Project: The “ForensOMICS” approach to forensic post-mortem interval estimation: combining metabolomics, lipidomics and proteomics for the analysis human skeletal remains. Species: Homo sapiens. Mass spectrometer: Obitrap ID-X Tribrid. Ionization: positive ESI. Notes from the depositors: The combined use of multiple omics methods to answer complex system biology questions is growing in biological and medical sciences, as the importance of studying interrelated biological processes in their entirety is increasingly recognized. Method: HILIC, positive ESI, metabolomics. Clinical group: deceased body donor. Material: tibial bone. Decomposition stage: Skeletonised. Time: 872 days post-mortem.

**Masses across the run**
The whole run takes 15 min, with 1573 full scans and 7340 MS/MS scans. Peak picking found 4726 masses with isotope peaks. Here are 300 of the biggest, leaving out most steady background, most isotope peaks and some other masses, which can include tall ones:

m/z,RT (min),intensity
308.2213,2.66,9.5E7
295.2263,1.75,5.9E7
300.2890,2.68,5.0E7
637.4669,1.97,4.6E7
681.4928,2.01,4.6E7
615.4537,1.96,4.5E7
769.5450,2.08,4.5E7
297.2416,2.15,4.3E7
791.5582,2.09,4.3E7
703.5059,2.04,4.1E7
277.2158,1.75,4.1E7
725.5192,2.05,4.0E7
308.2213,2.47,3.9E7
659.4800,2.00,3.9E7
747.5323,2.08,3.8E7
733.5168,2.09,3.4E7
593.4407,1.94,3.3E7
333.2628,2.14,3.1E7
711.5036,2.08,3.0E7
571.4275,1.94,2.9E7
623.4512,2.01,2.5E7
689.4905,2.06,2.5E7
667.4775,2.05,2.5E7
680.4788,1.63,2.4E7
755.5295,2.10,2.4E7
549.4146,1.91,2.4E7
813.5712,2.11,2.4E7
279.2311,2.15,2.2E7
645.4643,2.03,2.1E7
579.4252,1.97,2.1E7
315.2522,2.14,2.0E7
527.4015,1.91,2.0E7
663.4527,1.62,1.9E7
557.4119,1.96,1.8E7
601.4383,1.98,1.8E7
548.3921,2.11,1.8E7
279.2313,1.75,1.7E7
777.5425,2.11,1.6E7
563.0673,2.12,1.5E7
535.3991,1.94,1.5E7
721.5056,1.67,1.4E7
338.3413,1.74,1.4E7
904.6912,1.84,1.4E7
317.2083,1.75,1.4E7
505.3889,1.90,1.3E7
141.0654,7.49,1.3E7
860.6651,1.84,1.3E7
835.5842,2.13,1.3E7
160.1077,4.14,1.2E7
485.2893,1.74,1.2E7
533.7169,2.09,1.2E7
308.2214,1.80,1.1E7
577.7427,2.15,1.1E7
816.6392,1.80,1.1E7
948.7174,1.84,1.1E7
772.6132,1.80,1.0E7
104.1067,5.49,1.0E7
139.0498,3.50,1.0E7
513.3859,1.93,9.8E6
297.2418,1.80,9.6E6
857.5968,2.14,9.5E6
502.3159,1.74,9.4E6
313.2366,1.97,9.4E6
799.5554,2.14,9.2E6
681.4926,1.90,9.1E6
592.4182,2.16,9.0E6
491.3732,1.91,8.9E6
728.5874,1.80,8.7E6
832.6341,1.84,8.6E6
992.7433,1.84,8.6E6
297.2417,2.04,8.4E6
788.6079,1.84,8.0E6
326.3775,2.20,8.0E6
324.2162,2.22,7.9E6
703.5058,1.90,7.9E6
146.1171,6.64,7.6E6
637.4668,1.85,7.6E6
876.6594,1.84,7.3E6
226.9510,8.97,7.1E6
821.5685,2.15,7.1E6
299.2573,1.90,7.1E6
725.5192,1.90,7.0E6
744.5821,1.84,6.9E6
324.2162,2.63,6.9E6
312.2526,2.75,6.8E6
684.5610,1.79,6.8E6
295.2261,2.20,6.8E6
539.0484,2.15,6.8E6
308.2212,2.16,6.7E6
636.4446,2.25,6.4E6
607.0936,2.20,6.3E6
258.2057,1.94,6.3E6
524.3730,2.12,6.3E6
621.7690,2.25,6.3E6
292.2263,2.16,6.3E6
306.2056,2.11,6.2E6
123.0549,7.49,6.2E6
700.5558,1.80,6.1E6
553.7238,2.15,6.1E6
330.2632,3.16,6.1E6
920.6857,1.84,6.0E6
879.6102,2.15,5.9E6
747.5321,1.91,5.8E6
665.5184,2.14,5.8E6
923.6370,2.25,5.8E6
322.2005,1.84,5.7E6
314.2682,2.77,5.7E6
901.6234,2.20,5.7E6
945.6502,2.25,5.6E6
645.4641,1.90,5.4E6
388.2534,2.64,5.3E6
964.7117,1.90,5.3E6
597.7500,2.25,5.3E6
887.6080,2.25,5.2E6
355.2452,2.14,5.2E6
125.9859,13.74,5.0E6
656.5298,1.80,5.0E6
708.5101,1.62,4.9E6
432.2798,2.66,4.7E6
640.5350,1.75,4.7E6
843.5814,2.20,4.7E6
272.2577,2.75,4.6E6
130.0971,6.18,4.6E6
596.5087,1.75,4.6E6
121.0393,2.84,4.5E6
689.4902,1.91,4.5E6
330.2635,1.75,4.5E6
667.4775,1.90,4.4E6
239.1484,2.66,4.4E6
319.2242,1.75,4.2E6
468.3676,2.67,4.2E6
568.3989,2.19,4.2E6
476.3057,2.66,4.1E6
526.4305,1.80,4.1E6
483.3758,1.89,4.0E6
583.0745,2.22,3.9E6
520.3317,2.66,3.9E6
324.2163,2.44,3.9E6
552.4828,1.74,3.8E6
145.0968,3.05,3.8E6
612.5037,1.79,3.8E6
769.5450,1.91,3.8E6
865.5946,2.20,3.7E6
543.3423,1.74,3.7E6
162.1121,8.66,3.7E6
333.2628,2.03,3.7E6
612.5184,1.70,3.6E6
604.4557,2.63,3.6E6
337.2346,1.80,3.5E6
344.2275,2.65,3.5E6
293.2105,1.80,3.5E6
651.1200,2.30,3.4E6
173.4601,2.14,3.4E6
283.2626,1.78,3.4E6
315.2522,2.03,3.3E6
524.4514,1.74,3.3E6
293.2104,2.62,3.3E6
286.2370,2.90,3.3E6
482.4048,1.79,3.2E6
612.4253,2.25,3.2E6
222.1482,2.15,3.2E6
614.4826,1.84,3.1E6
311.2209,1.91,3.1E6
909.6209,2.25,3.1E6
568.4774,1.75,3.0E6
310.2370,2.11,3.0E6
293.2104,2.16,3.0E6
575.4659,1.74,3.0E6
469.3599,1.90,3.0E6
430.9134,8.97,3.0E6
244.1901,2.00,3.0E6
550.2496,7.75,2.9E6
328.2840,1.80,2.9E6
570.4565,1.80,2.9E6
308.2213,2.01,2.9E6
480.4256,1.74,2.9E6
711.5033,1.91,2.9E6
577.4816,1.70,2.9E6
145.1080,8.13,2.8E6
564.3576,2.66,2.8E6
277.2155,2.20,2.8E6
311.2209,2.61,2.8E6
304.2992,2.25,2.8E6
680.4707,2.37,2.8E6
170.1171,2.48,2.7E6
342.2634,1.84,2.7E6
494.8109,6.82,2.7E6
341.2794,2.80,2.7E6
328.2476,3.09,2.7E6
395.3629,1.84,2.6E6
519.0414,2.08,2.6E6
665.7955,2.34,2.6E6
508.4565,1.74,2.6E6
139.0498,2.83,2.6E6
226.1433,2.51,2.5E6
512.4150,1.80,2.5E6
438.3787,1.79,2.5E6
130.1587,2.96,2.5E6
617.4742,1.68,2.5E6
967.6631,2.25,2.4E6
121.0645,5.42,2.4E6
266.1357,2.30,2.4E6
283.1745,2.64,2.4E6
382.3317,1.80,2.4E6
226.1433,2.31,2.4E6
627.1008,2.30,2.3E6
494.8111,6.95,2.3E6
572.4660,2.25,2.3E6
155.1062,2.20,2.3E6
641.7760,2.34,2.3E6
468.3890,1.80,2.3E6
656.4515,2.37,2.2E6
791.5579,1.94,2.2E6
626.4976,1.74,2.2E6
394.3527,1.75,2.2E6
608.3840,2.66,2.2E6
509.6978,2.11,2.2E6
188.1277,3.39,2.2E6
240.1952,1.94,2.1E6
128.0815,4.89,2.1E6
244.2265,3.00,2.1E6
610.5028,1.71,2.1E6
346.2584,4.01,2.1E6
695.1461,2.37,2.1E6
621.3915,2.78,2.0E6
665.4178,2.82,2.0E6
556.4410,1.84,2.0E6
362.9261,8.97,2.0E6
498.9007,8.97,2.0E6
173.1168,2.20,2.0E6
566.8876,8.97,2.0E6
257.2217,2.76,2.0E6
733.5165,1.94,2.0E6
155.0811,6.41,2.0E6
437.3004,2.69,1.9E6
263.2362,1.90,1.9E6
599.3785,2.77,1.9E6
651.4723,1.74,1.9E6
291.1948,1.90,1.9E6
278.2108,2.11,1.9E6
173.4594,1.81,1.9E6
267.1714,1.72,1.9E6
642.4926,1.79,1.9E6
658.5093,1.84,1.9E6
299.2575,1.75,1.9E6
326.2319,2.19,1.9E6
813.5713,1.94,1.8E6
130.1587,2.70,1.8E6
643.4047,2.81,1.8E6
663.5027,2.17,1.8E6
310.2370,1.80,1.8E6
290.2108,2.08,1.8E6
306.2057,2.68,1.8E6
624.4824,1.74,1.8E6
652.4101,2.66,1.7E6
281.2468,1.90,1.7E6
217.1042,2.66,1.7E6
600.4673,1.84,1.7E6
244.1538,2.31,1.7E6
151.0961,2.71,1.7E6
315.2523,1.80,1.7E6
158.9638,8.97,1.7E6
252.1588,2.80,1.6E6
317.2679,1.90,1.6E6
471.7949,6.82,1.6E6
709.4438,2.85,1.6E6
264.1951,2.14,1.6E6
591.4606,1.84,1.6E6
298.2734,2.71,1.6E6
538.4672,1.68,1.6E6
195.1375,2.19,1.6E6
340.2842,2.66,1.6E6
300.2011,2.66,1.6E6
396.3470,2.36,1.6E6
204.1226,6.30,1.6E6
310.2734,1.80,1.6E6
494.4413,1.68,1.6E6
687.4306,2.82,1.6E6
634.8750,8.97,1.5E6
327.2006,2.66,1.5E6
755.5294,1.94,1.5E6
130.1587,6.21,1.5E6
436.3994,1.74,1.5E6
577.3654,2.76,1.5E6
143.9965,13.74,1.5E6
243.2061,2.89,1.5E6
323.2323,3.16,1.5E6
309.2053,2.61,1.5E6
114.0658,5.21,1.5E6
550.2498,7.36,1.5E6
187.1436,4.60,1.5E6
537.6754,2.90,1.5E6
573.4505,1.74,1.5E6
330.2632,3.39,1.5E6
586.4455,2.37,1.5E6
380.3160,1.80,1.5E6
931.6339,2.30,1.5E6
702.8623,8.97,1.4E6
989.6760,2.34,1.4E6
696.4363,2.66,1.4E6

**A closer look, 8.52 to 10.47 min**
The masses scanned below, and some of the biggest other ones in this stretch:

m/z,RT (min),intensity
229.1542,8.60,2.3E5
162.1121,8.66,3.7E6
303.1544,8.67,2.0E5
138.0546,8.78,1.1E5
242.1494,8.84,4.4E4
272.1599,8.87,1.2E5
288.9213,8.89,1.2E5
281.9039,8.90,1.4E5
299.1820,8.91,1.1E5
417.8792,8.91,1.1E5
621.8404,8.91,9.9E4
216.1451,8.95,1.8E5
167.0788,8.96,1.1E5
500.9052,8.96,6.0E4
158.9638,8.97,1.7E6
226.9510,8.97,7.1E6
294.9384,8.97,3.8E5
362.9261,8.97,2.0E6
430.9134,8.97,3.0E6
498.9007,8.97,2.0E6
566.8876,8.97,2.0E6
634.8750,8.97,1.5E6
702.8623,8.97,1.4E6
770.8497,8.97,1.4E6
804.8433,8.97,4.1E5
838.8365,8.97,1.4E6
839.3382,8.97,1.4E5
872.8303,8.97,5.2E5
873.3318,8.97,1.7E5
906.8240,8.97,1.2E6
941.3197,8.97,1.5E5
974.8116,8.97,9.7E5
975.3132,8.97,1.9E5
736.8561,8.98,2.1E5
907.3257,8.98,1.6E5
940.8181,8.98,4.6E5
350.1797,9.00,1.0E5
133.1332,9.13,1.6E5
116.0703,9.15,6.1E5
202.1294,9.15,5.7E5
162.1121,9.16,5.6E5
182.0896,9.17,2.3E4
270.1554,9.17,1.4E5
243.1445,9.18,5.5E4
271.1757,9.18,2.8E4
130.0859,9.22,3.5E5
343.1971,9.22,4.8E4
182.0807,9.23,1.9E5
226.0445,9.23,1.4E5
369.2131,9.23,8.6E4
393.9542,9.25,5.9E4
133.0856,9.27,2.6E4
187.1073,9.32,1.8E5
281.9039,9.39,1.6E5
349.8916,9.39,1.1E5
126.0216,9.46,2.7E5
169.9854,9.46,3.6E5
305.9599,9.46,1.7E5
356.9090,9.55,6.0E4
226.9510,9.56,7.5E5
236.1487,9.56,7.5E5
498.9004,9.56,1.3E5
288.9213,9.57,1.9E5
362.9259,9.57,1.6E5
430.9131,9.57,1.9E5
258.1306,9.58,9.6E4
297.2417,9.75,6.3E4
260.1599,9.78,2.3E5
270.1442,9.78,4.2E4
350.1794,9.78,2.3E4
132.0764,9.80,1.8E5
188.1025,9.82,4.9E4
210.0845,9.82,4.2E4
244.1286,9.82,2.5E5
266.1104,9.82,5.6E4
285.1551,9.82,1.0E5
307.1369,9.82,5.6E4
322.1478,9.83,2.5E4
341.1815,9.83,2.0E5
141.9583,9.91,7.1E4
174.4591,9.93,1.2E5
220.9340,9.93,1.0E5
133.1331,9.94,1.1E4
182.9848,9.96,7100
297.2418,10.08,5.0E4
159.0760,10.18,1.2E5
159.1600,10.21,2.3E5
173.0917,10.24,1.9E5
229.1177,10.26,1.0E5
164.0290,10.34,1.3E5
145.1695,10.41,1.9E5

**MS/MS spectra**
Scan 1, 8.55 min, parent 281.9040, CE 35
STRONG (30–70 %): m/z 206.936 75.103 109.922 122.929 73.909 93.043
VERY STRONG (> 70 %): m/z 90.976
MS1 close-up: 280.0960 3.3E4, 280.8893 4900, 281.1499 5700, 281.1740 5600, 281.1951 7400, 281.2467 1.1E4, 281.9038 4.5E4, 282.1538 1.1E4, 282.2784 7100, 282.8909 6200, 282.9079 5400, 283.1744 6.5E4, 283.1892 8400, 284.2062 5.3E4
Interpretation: Reads as inorganic or metal-containing ion. Confidence 0.65.

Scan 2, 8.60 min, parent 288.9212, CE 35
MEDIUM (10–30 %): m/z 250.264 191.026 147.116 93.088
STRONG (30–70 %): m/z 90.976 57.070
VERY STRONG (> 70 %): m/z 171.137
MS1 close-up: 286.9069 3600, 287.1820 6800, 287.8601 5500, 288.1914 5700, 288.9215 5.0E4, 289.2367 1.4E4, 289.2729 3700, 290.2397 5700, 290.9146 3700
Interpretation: No confident match or formula.

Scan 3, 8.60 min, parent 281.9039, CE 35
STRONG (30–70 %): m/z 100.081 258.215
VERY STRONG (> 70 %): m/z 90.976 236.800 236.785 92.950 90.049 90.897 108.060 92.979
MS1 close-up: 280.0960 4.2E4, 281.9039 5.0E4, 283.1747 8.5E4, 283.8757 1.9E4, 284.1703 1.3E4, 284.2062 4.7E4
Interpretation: Reads as inorganic or metal-containing ion. Confidence 0.65.

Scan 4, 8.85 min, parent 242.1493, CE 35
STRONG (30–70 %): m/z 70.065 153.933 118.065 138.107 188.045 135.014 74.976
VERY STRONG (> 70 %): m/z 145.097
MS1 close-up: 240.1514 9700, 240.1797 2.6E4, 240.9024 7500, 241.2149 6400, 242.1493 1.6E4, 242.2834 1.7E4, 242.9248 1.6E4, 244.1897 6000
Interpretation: C11H20N3O3+; most likely C11H19N3O3 as [M+H]+. No structure assigned. A better scan would help confirm this. Confidence 0.93. The spectrum may be mixed.
Peak formulas, by exact mass:
  145.097 C6H13N2O2+ (loss of C5H7NO)
  118.065 C8H8N+
  70.065 C4H8N+

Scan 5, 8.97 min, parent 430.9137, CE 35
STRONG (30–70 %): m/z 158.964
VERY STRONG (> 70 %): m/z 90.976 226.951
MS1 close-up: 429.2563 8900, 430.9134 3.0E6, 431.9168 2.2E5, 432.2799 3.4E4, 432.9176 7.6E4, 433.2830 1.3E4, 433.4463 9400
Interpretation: Reads as salt cluster ion. Confidence 0.84.

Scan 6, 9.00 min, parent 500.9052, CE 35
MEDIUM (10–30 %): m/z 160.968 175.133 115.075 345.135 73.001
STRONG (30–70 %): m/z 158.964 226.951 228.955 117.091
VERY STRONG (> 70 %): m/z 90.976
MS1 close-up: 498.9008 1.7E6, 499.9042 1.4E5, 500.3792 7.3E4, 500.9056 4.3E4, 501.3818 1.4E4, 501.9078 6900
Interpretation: Reads as inorganic or metal-containing ion. Confidence 0.80. The spectrum may be mixed.

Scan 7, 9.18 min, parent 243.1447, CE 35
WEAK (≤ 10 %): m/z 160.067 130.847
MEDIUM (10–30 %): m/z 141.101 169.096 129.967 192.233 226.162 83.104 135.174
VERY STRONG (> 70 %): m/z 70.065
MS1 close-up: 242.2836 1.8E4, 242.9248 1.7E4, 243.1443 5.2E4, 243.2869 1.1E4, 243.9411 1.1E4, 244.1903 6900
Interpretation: Ion formula probably C10H19N4O3+. A better scan would help confirm this. Confidence 0.78.
Peak formulas, by exact mass:
  169.096 C8H13N2O2+ (loss of C2H6N2O)
  141.101 C7H13N2O+
  70.065 C4H8N+

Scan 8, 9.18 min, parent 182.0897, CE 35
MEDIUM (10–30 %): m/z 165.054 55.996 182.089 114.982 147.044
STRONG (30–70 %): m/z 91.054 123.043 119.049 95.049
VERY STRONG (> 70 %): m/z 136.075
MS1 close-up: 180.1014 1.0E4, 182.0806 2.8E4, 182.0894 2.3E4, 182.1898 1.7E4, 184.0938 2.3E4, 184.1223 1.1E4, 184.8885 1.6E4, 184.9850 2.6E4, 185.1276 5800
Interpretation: Ion formula C6H13N3NaO2+; adduct and structure open. This ion alone may not settle the call. Some main peaks are unassigned, so the spectrum may be mixed. The spectrum may be mixed.

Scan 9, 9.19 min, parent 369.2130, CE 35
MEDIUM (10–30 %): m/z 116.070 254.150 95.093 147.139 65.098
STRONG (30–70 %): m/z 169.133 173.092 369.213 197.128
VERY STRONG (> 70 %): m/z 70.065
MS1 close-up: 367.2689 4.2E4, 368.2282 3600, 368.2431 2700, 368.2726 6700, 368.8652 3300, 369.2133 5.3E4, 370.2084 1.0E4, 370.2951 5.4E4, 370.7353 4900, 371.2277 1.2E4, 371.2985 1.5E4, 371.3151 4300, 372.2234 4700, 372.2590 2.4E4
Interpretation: Likely Pro-Val-Gly-Pro, CC(C)C(NC(=O)C1CCCN1)C(=O)NCC(=O)N1CCCC1C(=O)O or a close isomer (C17H28N4O5, [M+H]+). Confidence 0.70.
Peak formulas, by exact mass:
  369.213 C17H29N4O5+ (precursor)
  254.150 C12H20N3O3+
  197.128 C10H17N2O2+
  173.092 C7H13N2O3+
  169.133 C9H17N2O+
  116.070 C5H10NO2+
  70.065 C4H8N+

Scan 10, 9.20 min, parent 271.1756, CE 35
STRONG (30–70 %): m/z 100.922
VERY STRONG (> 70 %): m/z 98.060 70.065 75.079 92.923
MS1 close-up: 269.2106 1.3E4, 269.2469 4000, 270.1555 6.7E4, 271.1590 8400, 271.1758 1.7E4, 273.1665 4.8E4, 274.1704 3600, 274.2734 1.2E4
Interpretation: C12H23N4O3+; most likely C12H22N4O3 as [M+H]+. No structure assigned. A better scan would help confirm this. Confidence 0.75.
Peak formulas, by exact mass:
  98.060 C5H8NO+
  70.065 C4H8N+
Ranked candidates for C12H22N4O3 [M+H]+:
  14% NCCCCC(NC(=O)C1CCCN1C=O)C(N)=O (in silico)
  86% not listed

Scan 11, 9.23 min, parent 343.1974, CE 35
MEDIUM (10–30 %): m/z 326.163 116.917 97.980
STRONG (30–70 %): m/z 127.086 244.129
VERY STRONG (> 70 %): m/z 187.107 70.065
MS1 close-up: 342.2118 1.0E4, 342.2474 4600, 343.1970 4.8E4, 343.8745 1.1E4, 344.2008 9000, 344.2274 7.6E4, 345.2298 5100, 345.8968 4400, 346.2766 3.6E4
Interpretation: C15H27N4O5+; most likely C15H26N4O5 as [M+H]+. No structure assigned. A better scan would help confirm this. Confidence 0.93.
Peak formulas, by exact mass:
  244.129 C10H18N3O4+ (loss of C5H9NO)
  187.107 C8H15N2O3+
  127.086 C6H11N2O+
  70.065 C4H8N+
Ranked candidates for C15H26N4O5 [M+H]+:
  21% CC(NC(=O)C1CCCN1C(=O)CNC(=O)C(N)C(C)C)C(=O)O (in silico)
  79% not listed

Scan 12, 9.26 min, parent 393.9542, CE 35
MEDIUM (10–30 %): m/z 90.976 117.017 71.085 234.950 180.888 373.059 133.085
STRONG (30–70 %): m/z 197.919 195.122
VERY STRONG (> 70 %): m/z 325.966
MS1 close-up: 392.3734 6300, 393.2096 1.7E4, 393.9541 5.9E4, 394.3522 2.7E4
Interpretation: Ion formula probably C8H11ClKNNaO11+. This ion alone may not settle the call. Confidence 0.52.
Peak formulas, by exact mass:
  325.966 C7H10ClKNO9+ (loss of CHNaO2)
  197.919 CH2ClKNO6+
  117.017 C4H5O4+

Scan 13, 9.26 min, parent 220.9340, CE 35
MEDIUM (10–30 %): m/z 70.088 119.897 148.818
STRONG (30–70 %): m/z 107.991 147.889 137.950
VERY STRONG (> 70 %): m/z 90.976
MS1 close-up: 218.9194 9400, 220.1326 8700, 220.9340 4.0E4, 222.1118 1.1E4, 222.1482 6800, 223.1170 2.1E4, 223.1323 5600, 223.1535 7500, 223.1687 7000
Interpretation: Reads as inorganic or metal-containing ion. Confidence 0.65.

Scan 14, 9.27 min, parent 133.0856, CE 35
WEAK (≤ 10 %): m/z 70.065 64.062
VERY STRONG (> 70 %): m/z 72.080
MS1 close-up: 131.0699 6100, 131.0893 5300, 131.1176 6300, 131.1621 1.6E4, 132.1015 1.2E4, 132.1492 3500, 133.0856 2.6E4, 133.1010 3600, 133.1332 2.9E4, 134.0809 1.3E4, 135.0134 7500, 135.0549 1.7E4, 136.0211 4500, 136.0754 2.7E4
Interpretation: Ion formula probably C6H13O3+. Some main peaks are unassigned, so the spectrum may be mixed. The spectrum may be mixed.

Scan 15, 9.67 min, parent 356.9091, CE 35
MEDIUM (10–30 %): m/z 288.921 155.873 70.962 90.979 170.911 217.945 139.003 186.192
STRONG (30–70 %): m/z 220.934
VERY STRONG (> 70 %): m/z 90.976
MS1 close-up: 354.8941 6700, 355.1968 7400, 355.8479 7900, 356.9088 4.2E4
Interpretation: Reads as inorganic or metal-containing ion. Confidence 0.65.

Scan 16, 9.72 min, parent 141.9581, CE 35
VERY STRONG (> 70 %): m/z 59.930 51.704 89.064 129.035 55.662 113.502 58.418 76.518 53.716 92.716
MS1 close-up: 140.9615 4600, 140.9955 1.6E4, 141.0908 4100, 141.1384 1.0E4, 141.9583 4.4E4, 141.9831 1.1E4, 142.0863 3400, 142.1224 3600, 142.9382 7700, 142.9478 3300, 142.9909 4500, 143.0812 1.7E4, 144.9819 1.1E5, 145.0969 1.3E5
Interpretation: Reads as inorganic or metal-containing ion. A better scan would help confirm this. Confidence 0.74.

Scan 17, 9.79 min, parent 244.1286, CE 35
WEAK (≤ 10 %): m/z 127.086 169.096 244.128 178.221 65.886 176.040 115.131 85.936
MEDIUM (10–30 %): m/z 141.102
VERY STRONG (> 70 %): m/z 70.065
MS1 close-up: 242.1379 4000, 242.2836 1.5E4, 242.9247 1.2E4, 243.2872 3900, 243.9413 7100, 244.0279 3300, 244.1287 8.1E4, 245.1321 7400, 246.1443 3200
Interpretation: C10H18N3O4+; most likely C10H17N3O4 as [M+H]+. No structure assigned. Confidence 0.98.
Peak formulas, by exact mass:
  244.128 C10H18N3O4+ (precursor)
  169.096 C8H13N2O2+ (loss of C2H5NO2)
  141.102 C7H13N2O+
  127.086 C6H11N2O+
  70.065 C4H8N+
Ranked candidates for C10H17N3O4 [M+H]+:
  21% Gly-Pro-Ala, CC(NC(=O)C1CCCN1C(=O)CN)C(=O)O
  5% Pro-Ala-Gly, CC(NC(=O)C1CCCN1)C(=O)NCC(=O)O
  74% not listed

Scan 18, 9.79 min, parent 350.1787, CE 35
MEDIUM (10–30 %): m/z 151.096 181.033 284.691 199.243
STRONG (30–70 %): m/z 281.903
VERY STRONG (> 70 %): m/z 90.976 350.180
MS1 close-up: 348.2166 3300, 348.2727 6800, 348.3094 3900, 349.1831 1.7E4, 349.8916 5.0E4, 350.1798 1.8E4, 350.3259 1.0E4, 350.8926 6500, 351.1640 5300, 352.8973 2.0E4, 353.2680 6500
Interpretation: Ion formula probably C14H25N5NaO4+. This ion alone may not settle the call. Some main peaks are unassigned, so the spectrum may be mixed. The spectrum may be mixed.

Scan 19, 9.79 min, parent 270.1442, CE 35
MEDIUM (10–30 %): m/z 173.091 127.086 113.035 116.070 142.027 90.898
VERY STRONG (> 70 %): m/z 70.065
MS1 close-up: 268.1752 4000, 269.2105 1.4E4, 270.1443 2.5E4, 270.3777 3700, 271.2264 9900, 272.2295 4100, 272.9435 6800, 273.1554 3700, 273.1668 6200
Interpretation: Tentatively Pro-Gly-Pro, O=C(NCC(=O)N1CCCC1C(=O)O)C1CCCN1 or a related isomer (C12H19N3O4, [M+H]+). Confidence 0.67.
Peak formulas, by exact mass:
  173.091 C7H13N2O3+ (loss of C5H7NO)
  127.086 C6H11N2O+
  116.070 C5H10NO2+
  113.035 C4H5N2O2+
  70.065 C4H8N+

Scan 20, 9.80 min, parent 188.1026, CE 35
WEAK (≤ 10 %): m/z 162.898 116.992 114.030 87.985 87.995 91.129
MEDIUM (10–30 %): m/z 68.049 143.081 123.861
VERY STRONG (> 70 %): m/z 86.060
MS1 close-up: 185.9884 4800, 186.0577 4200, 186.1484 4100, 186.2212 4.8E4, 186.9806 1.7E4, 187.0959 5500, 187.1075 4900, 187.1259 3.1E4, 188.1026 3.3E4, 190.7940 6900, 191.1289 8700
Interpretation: Tentatively N-(2-amino-2-oxoethyl)-4-hydroxypyrrolidine-2-carboxamide, NC(=O)CNC(=O)C1CC(O)CN1 or a related isomer (C7H13N3O3, [M+H]+). Confidence 0.62.
Peak formulas, by exact mass:
  143.081 C6H11N2O2+ (loss of CH3NO)
  114.030 C3H4N3O2+ (loss of C4H10O)
  86.060 C4H8NO+
  68.049 C4H6N+

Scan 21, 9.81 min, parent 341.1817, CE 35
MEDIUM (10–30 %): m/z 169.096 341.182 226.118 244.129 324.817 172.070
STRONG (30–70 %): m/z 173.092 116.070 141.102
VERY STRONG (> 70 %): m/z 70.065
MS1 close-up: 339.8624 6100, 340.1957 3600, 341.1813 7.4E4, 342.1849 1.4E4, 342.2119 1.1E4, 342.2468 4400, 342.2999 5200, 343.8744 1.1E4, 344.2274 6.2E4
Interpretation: C15H25N4O5+; most likely C15H24N4O5 as [M+H]+. No structure assigned. Confidence 1.00.
Peak formulas, by exact mass:
  341.182 C15H25N4O5+ (precursor)
  244.129 C10H18N3O4+ (loss of C5H7NO)
  226.118 C10H16N3O3+
  173.092 C7H13N2O3+
  172.070 C6H10N3O3+
  169.096 C8H13N2O2+
  141.102 C7H13N2O+
  116.070 C5H10NO2+
  70.065 C4H8N+
Ranked candidates for C15H24N4O5 [M+H]+:
  23% CC(NC(=O)C1CCCN1)C(=O)NCC(=O)N1CCCC1C(=O)O (in silico)
  77% not listed

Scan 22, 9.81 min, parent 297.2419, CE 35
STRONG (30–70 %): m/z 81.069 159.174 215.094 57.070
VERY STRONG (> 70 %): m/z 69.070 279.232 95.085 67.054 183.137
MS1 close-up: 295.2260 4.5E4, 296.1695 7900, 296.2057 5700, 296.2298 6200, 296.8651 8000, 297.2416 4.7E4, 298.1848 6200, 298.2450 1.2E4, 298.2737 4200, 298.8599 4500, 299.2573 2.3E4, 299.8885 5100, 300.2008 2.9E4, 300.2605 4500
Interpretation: C18H33O3+; most likely C18H32O3 as [M+H]+. No structure assigned. Confidence 0.83.
Peak formulas, by exact mass:
  183.137 C11H19O2+
  159.174 C10H23O+
  95.085 C7H11+
  81.069 C6H9+
  69.070 C5H9+
  67.054 C5H7+
  57.070 C4H9+

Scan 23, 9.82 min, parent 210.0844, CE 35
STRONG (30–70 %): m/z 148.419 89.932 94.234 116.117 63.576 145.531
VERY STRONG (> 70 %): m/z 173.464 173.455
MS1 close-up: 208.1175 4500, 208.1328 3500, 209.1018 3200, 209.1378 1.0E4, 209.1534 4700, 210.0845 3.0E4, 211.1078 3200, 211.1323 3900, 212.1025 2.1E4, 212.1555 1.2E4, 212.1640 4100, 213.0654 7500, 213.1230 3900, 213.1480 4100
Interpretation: Appears at about the same time as scan 20, and together they fit one molecule, C7H13N3O3, as [M+H]+ there and [M+Na]+ here. That would make the ion C7H13N3NaO3+.

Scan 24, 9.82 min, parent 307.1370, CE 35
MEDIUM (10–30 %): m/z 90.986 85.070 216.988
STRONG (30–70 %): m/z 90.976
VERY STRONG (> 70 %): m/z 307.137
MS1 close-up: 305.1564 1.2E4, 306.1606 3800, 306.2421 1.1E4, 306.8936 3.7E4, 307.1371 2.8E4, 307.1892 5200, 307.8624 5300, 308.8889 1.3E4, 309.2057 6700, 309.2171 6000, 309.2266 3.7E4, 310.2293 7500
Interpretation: Ion formula probably C12H20N4NaO4+. A better scan would help confirm this. The spectrum may be mixed.

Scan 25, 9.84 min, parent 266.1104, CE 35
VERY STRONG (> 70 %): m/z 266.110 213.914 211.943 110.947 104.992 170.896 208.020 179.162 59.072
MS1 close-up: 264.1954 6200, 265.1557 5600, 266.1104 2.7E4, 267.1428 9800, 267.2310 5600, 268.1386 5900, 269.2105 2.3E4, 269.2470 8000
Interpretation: Comes out with scan 17, and the two masses fit one molecule, C10H17N3O4, as [M+H]+ there and [M+Na]+ here. So this ion is probably C10H17N3NaO4+.

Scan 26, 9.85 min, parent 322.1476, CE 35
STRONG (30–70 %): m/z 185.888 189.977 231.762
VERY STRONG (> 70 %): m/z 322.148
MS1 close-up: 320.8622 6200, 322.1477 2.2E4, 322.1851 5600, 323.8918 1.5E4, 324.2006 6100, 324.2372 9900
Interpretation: Ion formula probably C12H21N5NaO4+. A better scan would help confirm this. Some main peaks are unassigned, so the spectrum may be mixed.

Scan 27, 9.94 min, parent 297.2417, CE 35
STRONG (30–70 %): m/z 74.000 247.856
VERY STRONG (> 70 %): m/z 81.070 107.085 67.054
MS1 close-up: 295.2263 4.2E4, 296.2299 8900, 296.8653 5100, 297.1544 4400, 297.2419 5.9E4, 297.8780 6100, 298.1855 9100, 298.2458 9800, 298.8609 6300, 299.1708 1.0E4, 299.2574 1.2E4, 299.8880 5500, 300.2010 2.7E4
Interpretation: Ion formula C18H33O3+; adduct and structure open. Confidence 1.00.
Peak formulas, by exact mass:
  107.085 C8H11+
  81.070 C6H9+
  67.054 C5H7+

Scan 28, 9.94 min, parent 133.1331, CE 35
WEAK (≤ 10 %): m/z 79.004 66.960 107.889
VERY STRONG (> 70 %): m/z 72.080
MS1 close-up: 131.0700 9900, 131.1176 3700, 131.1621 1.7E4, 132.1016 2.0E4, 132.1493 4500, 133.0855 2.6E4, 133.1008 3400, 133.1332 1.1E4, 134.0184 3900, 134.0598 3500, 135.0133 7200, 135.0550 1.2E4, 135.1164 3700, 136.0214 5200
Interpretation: C6H17N2O+; most likely C6H16N2O as [M+H]+. No structure assigned. Confidence 0.88. Likely class: Organonitrogen compounds. The spectrum may be mixed.
Peak formulas, by exact mass:
  72.080 C4H10N+ (loss of C2H7NO)

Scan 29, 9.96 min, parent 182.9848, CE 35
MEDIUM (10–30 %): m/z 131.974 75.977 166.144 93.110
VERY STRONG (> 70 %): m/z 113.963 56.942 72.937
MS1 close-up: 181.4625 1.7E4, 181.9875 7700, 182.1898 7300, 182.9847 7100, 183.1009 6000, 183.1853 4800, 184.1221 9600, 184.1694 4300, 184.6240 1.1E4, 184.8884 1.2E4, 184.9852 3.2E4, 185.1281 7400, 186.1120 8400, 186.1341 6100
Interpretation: Reads as inorganic or metal-containing ion. Confidence 0.80. The spectrum may be mixed.

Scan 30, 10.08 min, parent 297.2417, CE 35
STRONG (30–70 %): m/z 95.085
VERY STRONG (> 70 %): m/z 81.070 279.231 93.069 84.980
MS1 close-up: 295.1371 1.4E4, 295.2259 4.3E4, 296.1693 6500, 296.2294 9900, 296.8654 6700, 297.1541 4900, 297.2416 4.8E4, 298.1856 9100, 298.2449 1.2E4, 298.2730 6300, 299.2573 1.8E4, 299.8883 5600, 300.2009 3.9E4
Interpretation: Ion formula C18H33O3+; adduct and structure open. Confidence 1.00.
Peak formulas, by exact mass:
  279.231 C18H31O2+ (loss of H2O)
  95.085 C7H11+
  93.069 C7H9+
  81.070 C6H9+

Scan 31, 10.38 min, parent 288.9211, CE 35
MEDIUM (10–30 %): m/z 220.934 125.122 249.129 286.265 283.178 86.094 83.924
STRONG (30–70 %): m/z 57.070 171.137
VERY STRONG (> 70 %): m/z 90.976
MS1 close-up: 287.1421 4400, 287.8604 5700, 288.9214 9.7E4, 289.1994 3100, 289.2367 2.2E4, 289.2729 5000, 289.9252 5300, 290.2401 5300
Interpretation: Unknown.

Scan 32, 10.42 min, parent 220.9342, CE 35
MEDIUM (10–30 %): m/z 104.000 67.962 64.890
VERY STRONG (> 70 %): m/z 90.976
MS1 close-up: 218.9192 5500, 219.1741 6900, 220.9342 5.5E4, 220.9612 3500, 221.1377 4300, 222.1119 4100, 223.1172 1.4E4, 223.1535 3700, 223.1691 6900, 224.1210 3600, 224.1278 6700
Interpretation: Reads as inorganic or metal-containing ion. Confidence 0.65.

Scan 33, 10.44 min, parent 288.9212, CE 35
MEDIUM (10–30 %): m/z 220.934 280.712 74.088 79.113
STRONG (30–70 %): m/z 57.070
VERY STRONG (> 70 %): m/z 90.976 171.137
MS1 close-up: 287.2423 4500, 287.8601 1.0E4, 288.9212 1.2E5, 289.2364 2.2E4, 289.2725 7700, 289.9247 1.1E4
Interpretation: Unassigned.

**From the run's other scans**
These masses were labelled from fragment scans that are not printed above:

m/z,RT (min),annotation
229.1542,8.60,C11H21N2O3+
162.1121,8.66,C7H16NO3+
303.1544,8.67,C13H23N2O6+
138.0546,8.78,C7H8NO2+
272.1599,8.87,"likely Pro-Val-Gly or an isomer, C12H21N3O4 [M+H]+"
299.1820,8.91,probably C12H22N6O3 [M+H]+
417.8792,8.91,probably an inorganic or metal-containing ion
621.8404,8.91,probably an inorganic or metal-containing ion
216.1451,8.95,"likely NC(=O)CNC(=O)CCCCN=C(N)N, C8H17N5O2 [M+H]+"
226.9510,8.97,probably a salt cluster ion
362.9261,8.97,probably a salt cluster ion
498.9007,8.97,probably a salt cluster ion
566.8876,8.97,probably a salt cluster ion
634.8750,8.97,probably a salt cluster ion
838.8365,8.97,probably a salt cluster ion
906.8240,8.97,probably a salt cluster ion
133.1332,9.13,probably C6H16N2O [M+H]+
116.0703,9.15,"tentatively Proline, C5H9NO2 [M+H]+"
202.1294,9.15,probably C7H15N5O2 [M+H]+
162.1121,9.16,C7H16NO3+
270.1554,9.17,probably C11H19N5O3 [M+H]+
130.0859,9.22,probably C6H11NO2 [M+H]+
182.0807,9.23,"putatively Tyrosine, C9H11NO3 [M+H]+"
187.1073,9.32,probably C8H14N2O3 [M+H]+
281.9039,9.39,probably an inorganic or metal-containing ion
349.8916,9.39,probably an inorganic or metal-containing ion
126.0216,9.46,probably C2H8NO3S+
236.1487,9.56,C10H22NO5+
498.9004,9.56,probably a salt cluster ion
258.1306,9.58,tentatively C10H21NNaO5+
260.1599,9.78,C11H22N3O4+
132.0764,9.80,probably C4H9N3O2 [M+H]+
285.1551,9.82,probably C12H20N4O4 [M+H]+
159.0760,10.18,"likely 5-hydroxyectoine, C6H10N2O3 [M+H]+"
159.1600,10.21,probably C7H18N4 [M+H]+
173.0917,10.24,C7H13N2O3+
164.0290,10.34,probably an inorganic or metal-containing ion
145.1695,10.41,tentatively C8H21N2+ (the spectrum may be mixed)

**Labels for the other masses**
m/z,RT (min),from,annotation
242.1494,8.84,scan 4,probably C11H19N3O3 [M+H]+ (the spectrum may be mixed)
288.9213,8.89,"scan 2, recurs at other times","unlabelled (perhaps background, or a peak's tail)"
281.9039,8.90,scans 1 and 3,probably an inorganic or metal-containing ion
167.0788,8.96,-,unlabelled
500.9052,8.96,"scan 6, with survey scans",probably an isotope peak of 498.9007
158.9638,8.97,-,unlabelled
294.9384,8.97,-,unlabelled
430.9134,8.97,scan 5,probably a salt cluster ion
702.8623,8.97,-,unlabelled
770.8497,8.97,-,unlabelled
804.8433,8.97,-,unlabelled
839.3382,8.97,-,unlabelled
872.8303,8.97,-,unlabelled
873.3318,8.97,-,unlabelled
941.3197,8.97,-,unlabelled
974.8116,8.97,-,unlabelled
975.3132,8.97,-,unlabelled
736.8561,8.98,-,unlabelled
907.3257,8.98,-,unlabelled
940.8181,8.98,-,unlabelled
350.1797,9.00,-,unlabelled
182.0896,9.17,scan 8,probably C6H13N3NaO2+ (the spectrum may be mixed)
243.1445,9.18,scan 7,tentatively C10H19N4O3+
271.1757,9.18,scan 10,probably C12H22N4O3 [M+H]+
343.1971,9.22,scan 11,probably C15H26N4O5 [M+H]+
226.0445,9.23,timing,probably [M+2Na-H]+ of the molecule that gives 182.0807 (putatively Tyrosine)
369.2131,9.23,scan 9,"likely Pro-Val-Gly-Pro or an isomer, C17H28N4O5 [M+H]+"
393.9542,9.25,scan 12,tentatively C8H11ClKNNaO11+
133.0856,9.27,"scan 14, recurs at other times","tentatively C6H13O3+ (the spectrum may be mixed) (perhaps background, or a peak's tail)"
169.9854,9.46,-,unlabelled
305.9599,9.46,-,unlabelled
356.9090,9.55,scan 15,probably an inorganic or metal-containing ion
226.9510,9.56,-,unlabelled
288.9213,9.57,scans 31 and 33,unlabelled
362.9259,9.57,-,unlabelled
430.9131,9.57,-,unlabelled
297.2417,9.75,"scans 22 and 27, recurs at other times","probably C18H32O3 [M+H]+ (perhaps background, or a peak's tail)"
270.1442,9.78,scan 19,"tentatively Pro-Gly-Pro or an isomer, C12H19N3O4 [M+H]+"
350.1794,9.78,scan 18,tentatively C14H25N5NaO4+ (the spectrum may be mixed)
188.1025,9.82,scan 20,"tentatively N-(2-amino-2-oxoethyl)-4-hydroxypyrrolidine-2-carboxamide or an isomer, C7H13N3O3 [M+H]+"
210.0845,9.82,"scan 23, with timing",probably [M+Na]+ of the molecule that gives 188.1025 (C7H13N3O3)
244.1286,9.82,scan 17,probably C10H17N3O4 [M+H]+
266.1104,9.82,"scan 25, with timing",probably [M+Na]+ of the molecule that gives 244.1286 (C10H17N3O4)
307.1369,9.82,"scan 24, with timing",probably [M+Na]+ of the molecule that gives 285.1551 (C12H20N4O4)
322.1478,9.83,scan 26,tentatively C12H21N5NaO4+ (the spectrum may be mixed)
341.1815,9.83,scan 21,probably C15H24N4O5 [M+H]+
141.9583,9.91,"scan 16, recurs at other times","probably an inorganic or metal-containing ion (perhaps background, or a peak's tail)"
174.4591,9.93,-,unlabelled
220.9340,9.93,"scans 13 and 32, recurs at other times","probably an inorganic or metal-containing ion (perhaps background, or a peak's tail)"
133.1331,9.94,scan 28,probably C6H16N2O [M+H]+ (the spectrum may be mixed)
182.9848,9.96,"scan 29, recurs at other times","probably an inorganic or metal-containing ion (perhaps background, or a peak's tail)"
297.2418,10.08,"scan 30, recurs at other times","C18H33O3+ (perhaps background, or a peak's tail)"
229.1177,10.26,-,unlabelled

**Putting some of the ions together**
- At 9.23 min, 2 masses probably come from one molecule, putatively Tyrosine (C9H11NO3): 182.0807 [M+H]+ and 226.0445 [M+2Na-H]+.
- At 9.82 min, 2 masses probably come from one molecule, tentatively N-(2-amino-2-oxoethyl)-4-hydroxypyrrolidine-2-carboxamide or an isomer (C7H13N3O3): 188.1025 [M+H]+ and 210.0845 [M+Na]+.
- At 9.82 min, 2 masses probably come from one molecule, C10H17N3O4: 244.1286 [M+H]+ and 266.1104 [M+Na]+.
- At 9.82 min, 2 masses probably come from one molecule, C12H20N4O4: 285.1551 [M+H]+ and 307.1369 [M+Na]+.